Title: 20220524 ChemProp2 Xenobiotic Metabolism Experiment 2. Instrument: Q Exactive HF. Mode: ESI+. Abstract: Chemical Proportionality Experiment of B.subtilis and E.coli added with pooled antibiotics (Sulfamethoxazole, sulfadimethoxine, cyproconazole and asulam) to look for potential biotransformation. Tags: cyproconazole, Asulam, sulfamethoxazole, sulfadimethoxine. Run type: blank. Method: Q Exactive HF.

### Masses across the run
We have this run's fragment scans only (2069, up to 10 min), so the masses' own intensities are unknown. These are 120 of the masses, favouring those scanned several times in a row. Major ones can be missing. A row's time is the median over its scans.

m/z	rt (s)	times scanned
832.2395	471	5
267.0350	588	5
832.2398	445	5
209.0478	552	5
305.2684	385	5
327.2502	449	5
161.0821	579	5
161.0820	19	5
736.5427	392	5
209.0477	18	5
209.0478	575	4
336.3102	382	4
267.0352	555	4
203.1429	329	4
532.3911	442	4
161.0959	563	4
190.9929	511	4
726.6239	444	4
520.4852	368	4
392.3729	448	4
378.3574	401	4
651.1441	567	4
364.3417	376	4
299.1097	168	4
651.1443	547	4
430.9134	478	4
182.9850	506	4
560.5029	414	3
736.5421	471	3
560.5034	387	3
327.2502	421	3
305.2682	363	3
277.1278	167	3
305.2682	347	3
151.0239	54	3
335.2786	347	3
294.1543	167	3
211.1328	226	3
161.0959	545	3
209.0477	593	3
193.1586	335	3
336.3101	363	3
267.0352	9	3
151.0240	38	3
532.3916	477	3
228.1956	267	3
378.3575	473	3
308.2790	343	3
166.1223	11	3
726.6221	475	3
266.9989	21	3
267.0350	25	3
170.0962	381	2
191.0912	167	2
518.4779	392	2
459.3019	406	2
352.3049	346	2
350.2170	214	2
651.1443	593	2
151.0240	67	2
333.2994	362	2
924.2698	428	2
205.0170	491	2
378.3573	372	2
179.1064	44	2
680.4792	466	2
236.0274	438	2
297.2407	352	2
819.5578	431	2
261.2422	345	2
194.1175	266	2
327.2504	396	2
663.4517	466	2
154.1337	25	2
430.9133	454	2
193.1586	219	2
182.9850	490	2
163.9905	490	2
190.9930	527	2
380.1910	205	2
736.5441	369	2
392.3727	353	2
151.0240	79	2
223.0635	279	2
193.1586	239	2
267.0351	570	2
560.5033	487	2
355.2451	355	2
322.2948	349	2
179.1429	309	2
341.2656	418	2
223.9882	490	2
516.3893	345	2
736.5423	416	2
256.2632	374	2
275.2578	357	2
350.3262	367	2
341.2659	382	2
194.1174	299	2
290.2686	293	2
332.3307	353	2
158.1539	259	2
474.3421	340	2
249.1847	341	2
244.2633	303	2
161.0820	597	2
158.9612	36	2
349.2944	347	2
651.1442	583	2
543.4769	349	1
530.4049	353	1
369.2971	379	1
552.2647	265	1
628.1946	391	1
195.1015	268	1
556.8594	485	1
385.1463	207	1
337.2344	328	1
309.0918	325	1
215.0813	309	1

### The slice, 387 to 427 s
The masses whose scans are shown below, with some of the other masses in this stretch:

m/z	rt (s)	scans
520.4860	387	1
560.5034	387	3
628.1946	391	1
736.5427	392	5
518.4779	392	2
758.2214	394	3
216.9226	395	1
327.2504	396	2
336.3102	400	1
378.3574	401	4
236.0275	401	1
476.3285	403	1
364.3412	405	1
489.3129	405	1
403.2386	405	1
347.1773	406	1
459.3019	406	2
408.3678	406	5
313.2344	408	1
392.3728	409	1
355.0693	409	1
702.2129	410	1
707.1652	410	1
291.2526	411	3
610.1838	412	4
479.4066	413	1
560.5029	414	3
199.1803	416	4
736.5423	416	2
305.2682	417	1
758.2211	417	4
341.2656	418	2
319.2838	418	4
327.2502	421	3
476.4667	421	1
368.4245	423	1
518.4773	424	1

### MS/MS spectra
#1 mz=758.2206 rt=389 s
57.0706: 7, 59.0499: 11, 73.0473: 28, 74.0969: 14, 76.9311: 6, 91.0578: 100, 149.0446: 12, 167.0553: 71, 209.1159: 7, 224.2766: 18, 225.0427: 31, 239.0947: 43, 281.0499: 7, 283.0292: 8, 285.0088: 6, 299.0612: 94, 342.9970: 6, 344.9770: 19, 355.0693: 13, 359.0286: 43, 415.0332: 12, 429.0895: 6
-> Likely siloxane background ion.

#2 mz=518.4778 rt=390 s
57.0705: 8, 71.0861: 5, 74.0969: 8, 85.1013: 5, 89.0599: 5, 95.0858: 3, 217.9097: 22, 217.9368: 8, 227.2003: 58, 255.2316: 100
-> C30H64NO5+; most likely C30H60O5 as [M+NH4]+. No structure assigned. Likely class: Fatty Acyls.
Structure candidates for C30H60O5 [M+NH4]+, most likely first:
- 2-[2-(2-dodecoxyethoxy)ethoxy]ethyl dodecanoate, CCCCCCCCCCCCOCCOCCOCCOC(=O)CCCCCCCCCCC, p=21%
- CCCCCCCCCCCCCC(=O)OCCOCCOCCOCCCCCCCCCC (in silico), p=10%
- something else, p=69%
Peak formulas, by exact mass:
- m/z 57.0705 C4H9+
- m/z 71.0861 C5H11+
- m/z 85.1013 C6H13+
- m/z 227.2003 C14H27O2+
- m/z 255.2316 C16H31O2+

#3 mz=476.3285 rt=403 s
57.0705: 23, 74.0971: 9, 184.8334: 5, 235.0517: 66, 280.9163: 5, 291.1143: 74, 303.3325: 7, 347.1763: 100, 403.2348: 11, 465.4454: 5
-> Tentatively bis(2,4-ditert-butylphenyl) hydrogen phosphite, CC(C)(C)c1ccc(OP(O)Oc2ccc(C(C)(C)C)cc2C(C)(C)C)c(C(C)(C)C)c1 (C28H43O3P, [M+NH4]+).
Structure candidates for C28H43O3P [M+NH4]+, most likely first:
- bis(2,4-ditert-butylphenyl) hydrogen phosphite, CC(C)(C)c1ccc(OP(O)Oc2ccc(C(C)(C)C)cc2C(C)(C)C)c(C(C)(C)C)c1, p=55%
- something else, p=45%
Peak formulas, by exact mass:
- m/z 57.0705 C4H9+
- m/z 235.0517 C12H12O3P+
- m/z 291.1143 C16H20O3P+ (C12H27N lost)
- m/z 347.1763 C20H28O3P+ (C8H19N lost)

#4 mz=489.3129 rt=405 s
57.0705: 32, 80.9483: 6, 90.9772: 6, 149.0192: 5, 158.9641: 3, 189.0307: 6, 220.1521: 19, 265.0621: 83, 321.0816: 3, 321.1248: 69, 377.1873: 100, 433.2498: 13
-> C29H46O4P+; most likely C29H45O4P as [M+H]+. No structure assigned. Likely class: Organic phosphoric acids and derivatives.
Peak formulas, by exact mass:
- m/z 57.0705 C4H9+
- m/z 189.0307 C7H10O4P+
- m/z 265.0621 C13H14O4P+
- m/z 321.1248 C17H22O4P+ (C12H24 lost)
- m/z 377.1873 C21H30O4P+ (C8H16 lost)
- m/z 433.2498 C25H38O4P+ (C4H8 lost)

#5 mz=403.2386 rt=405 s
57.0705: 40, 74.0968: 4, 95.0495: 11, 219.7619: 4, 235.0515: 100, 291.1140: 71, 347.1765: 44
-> C24H36O3P+; most likely C24H35O3P as [M+H]+. No structure assigned. Likely class: Benzene and substituted derivatives.
Structure candidates for C24H35O3P [M+H]+, most likely first:
- CC(C)(C)c1ccc(OP(O)Oc2ccc(C(C)(C)C)cc2C(C)(C)C)cc1, p=12%
- CC(C)(C)c1ccc(OP(O)Oc2ccccc2C(C)(C)C)c(C(C)(C)C)c1, p=9%
- CCCCOP(Oc1ccc(C(C)(C)C)cc1)Oc1ccc(C(C)(C)C)cc1 (in silico), p=4%
- something else, p=75%
Peak formulas, by exact mass:
- m/z 57.0705 C4H9+
- m/z 235.0515 C12H12O3P+ (C12H24 lost)
- m/z 291.1140 C16H20O3P+ (C8H16 lost)
- m/z 347.1765 C20H28O3P+ (C4H8 lost)

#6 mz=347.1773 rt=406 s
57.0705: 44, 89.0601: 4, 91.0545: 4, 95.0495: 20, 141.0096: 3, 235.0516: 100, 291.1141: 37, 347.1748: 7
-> C20H28O3P+; most likely C20H27O3P as [M+H]+. No structure assigned. Likely class: Benzene and substituted derivatives.
Structure candidates for C20H27O3P [M+H]+, most likely first:
- CC(C)(C)c1ccc(O[PH](=O)Oc2ccc(C(C)(C)C)cc2)cc1 (in silico), p=11%
- bis(4-butan-2-ylphenyl) hydrogen phosphite, CCC(C)c1ccc(OP(O)Oc2ccc(C(C)CC)cc2)cc1, p=6%
- bis(3-tert-butylphenyl) hydrogen phosphite, CC(C)(C)c1cccc(OP(O)Oc2cccc(C(C)(C)C)c2)c1, p=4%
- CC(C)(C)c1ccccc1O[PH](=O)Oc1ccccc1C(C)(C)C (in silico), p=3%
- (4-tert-butylphenoxy)-(4-tert-butylphenyl)phosphinic acid, CC(C)(C)c1ccc(OP(=O)(O)c2ccc(C(C)(C)C)cc2)cc1, p=3%
- something else, p=73%
Peak formulas, by exact mass:
- m/z 57.0705 C4H9+
- m/z 235.0516 C12H12O3P+ (C8H16 lost)
- m/z 291.1141 C16H20O3P+ (C4H8 lost)
- m/z 347.1748 C20H28O3P+ (precursor)

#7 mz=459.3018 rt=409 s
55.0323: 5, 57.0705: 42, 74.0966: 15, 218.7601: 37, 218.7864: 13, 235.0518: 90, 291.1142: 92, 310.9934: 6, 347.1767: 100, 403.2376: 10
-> Appears at about the same time as scan 3, and together they fit one molecule, C28H43O3P, as [M+NH4]+ there and [M+H]+ here. The ion is then C28H44O3P+.
Structure candidates for C28H43O3P [M+H]+, most likely first:
- bis(2,4-ditert-butylphenyl) hydrogen phosphite, CC(C)(C)c1ccc(OP(O)Oc2ccc(C(C)(C)C)cc2C(C)(C)C)c(C(C)(C)C)c1, p=49%
- bis(3,5-ditert-butylphenyl) hydrogen phosphite, CC(C)(C)c1cc(OP(O)Oc2cc(C(C)(C)C)cc(C(C)(C)C)c2)cc(C(C)(C)C)c1, p=3%
- bis(3,4-ditert-butylphenyl) hydrogen phosphite, CC(C)(C)c1ccc(OP(O)Oc2ccc(C(C)(C)C)c(C(C)(C)C)c2)cc1C(C)(C)C, p=3%
- something else, p=45%
Peak formulas, by exact mass:
- m/z 57.0705 C4H9+
- m/z 235.0518 C12H12O3P+
- m/z 291.1142 C16H20O3P+ (C12H24 lost)
- m/z 347.1767 C20H28O3P+ (C8H16 lost)

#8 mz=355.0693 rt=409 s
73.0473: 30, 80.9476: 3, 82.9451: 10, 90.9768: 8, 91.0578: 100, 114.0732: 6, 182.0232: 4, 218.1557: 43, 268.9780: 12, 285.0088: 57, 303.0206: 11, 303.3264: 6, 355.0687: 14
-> Likely siloxane background ion.

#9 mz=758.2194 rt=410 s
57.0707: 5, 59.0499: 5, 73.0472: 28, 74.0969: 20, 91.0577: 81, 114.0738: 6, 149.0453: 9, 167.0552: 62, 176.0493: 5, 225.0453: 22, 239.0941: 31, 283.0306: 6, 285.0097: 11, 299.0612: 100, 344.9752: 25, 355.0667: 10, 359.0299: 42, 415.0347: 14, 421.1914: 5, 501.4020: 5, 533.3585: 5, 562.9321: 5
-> Likely siloxane background ion.

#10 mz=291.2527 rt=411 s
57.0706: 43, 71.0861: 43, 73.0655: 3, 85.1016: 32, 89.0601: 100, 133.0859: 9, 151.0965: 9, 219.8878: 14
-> [M+H]+ of C16H34O4; a weak lead is 2-[2-(2-decoxyethoxy)ethoxy]ethanol, CCCCCCCCCCOCCOCCOCCO or something close to it.
Peak formulas, by exact mass:
- m/z 57.0706 C4H9+
- m/z 71.0861 C5H11+
- m/z 85.1016 C6H13+
- m/z 151.0965 C6H15O4+ (C10H20 lost)

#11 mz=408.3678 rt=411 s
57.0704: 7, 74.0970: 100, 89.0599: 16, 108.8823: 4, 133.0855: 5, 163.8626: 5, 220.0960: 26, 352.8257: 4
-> Ion formula probably C22H50NO5+. The call may need more than this one scan.
Peak formulas, by exact mass:
- m/z 57.0704 C4H9+

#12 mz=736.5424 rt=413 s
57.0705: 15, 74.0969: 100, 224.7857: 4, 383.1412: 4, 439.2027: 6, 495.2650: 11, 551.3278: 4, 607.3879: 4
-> By mass alone: 74.0969 C4H12N+, 57.0705 C4H9+. Candidate ion formulas, none certain: C39H80NO7P2+, score 0.10.

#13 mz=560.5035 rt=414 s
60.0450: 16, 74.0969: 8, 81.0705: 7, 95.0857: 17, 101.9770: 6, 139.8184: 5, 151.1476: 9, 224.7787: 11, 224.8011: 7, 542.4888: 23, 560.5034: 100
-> C36H66NO3+; most likely C36H65NO3 as [M+H]+. No structure assigned.
Structure candidates for C36H65NO3 [M+H]+, most likely first:
- CC(CCC(O)C(O)C(O)CN)C1CCC2(C)C1CCC1(C)C2CCC2C3(C)CCC(C)C(C)(C)C3CCC21C, p=23%
- something else, p=77%
Peak formulas, by exact mass:
- m/z 60.0450 C2H6NO+
- m/z 74.0969 C4H12N+
- m/z 81.0705 C6H9+
- m/z 95.0857 C7H11+
- m/z 151.1476 C11H19+
- m/z 560.5034 C36H66NO3+ (precursor)

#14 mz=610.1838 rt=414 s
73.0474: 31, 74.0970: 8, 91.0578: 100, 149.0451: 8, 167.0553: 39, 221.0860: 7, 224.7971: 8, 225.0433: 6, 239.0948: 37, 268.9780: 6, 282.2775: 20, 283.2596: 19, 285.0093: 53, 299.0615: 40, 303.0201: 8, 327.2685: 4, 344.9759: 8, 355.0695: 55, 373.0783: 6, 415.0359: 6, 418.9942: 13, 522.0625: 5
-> Likely siloxane background ion.

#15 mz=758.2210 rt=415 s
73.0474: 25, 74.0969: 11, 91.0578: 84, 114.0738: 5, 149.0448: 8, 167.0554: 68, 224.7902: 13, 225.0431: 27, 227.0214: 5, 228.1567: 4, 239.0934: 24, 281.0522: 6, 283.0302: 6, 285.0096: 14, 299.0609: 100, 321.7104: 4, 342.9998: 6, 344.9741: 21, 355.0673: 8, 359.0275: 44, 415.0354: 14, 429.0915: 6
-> Likely siloxane background ion.

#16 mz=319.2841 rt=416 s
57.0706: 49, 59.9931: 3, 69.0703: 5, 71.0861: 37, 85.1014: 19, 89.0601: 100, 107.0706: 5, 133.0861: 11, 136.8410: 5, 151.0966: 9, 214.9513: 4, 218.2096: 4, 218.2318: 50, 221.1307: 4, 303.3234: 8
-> Likely Triethylene Glycol Monododecyl Ether, CCCCCCCCCCCCOCCOCCOCCO or a close isomer (C18H38O4, [M+H]+).
Peak formulas, by exact mass:
- m/z 57.0706 C4H9+
- m/z 69.0703 C5H9+
- m/z 71.0861 C5H11+
- m/z 85.1014 C6H13+
- m/z 107.0706 C4H11O3+
- m/z 151.0966 C6H15O4+ (C12H24 lost)

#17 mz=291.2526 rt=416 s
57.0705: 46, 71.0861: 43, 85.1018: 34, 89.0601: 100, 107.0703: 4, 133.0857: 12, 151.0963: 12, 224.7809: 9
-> [M+H]+ of C16H34O4; a weak lead is 2-[2-(2-decoxyethoxy)ethoxy]ethanol, CCCCCCCCCCOCCOCCOCCO or something close to it. Likely class: Organooxygen compounds.
Peak formulas, by exact mass:
- m/z 57.0705 C4H9+
- m/z 71.0861 C5H11+
- m/z 85.1018 C6H13+
- m/z 151.0963 C6H15O4+ (C10H20 lost)

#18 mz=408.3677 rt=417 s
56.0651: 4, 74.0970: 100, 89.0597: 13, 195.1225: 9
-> Ion formula probably C22H50NO5+. The call may need more than this one scan.
Peak formulas, by exact mass:
- m/z 195.1225 C8H19O5+

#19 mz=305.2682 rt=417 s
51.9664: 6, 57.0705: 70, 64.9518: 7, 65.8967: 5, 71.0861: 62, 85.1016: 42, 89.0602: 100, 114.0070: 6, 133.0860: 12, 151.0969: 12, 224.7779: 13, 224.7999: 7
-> [M+H]+ of C17H36O4; a weak lead is 2-[2-(2-undecoxyethoxy)ethoxy]ethanol, CCCCCCCCCCCOCCOCCOCCO or something close to it.
Peak formulas, by exact mass:
- m/z 57.0705 C4H9+
- m/z 71.0861 C5H11+
- m/z 85.1016 C6H13+
- m/z 151.0969 C6H15O4+ (C11H22 lost)

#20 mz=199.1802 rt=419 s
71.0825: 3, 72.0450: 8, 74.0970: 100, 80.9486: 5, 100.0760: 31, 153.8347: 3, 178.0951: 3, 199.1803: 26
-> C11H23N2O+; most likely C11H22N2O as [M+H]+. No structure assigned.
Structure candidates for C11H22N2O [M+H]+, most likely first:
- 3-cyclohexyl-1,1-diethylurea, CCN(CC)C(=O)NC1CCCCC1, p=25%
- something else, p=75%
Peak formulas, by exact mass:
- m/z 72.0450 C3H6NO+ (C8H17N lost)
- m/z 74.0970 C4H12N+ (C7H11NO lost)
- m/z 100.0760 C5H10NO+ (C6H13N lost)
- m/z 199.1803 C11H23N2O+ (precursor)

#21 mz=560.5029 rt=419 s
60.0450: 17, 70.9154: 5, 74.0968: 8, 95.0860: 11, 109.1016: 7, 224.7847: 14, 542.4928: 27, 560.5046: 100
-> Ion formula probably C36H66NO3+.
Structure candidates for C36H65NO3 [M+H]+, most likely first:
- CC(CCC(O)C(O)C(O)CN)C1CCC2(C)C1CCC1(C)C2CCC2C3(C)CCC(C)C(C)(C)C3CCC21C, p=12%
- something else, p=88%
Peak formulas, by exact mass:
- m/z 60.0450 C2H6NO+
- m/z 74.0968 C4H12N+
- m/z 95.0860 C7H11+
- m/z 109.1016 C8H13+
- m/z 542.4928 C36H64NO2+ (H2O lost)
- m/z 560.5046 C36H66NO3+ (precursor)

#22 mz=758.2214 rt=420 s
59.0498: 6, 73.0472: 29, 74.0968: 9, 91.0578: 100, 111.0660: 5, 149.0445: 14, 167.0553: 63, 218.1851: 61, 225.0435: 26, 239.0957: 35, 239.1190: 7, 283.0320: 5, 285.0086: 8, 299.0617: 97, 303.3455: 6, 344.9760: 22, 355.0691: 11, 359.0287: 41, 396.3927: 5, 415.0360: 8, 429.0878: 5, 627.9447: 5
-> Likely siloxane background ion.

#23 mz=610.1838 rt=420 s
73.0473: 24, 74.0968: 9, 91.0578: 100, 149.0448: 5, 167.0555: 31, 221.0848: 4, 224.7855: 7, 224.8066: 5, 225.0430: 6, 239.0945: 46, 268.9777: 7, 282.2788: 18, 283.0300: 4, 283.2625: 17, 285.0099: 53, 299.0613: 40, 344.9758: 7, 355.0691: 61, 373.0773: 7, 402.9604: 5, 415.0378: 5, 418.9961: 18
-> Likely siloxane background ion.

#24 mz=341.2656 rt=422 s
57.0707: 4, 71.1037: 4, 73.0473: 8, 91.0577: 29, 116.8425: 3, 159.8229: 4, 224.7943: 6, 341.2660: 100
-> Ion formula C18H38NaO4+; adduct and structure open. Another ion of the same compound would help confirm this.

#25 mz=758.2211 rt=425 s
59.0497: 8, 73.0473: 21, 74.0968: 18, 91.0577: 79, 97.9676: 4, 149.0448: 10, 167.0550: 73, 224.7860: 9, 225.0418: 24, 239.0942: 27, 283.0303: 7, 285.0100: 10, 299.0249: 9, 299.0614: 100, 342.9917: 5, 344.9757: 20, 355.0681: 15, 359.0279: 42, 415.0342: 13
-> Likely siloxane background ion.

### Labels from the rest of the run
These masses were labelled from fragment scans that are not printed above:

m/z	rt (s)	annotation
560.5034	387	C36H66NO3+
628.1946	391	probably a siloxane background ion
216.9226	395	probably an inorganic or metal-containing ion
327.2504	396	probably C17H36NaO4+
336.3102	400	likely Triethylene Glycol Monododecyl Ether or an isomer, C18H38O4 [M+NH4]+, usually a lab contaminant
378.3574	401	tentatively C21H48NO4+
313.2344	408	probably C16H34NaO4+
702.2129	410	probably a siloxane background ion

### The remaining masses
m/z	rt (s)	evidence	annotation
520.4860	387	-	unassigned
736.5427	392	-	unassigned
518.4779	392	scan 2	probably C30H60O5 [M+NH4]+
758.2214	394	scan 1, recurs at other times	probably a siloxane background ion (perhaps background, or a peak's tail)
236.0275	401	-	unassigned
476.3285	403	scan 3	tentatively bis(2,4-ditert-butylphenyl) hydrogen phosphite, C28H43O3P [M+NH4]+, usually a lab contaminant
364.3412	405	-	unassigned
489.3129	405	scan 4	probably C29H45O4P [M+H]+
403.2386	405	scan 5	probably C24H35O3P [M+H]+
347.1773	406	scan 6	probably C20H27O3P [M+H]+
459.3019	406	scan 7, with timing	probably [M+H]+ of the molecule that gives 476.3285 (C28H43O3P), usually a lab contaminant
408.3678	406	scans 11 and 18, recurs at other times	tentatively C22H50NO5+ (perhaps background, or a peak's tail)
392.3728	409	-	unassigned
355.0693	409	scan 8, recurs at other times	probably a siloxane background ion (perhaps background, or a peak's tail)
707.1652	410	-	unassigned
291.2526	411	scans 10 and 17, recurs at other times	tentatively 2-[2-(2-decoxyethoxy)ethoxy]ethanol or an isomer, C16H34O4 [M+H]+, usually a lab contaminant (perhaps background, or a peak's tail)
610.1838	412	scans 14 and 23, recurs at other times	probably a siloxane background ion (perhaps background, or a peak's tail)
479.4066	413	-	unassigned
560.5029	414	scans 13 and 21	probably C36H65NO3 [M+H]+
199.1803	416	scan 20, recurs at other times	probably C11H22N2O [M+H]+ (perhaps background, or a peak's tail)
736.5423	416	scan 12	unassigned
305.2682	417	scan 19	tentatively 2-[2-(2-undecoxyethoxy)ethoxy]ethanol or an isomer, C17H36O4 [M+H]+, usually a lab contaminant
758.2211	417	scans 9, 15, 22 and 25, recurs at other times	probably a siloxane background ion (perhaps background, or a peak's tail)
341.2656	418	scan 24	probably C18H38NaO4+
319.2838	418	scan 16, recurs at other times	likely Triethylene Glycol Monododecyl Ether or an isomer, C18H38O4 [M+H]+, usually a lab contaminant (perhaps background, or a peak's tail)
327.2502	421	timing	probably [M+Na]+ of the molecule that gives 305.2682 (tentatively 2-[2-(2-undecoxyethoxy)ethoxy]ethanol or an isomer), usually a lab contaminant
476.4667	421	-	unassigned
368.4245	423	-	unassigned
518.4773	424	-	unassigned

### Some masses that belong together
- At 403 s, 2 masses probably come from one molecule, tentatively bis(2,4-ditert-butylphenyl) hydrogen phosphite (C28H43O3P), usually a lab contaminant: 476.3285 [M+NH4]+ and 459.3019 [M+H]+.
- At 417 s, 2 masses probably come from one molecule, tentatively 2-[2-(2-undecoxyethoxy)ethoxy]ethanol or an isomer (C17H36O4), usually a lab contaminant: 305.2682 [M+H]+ and 327.2502 [M+Na]+.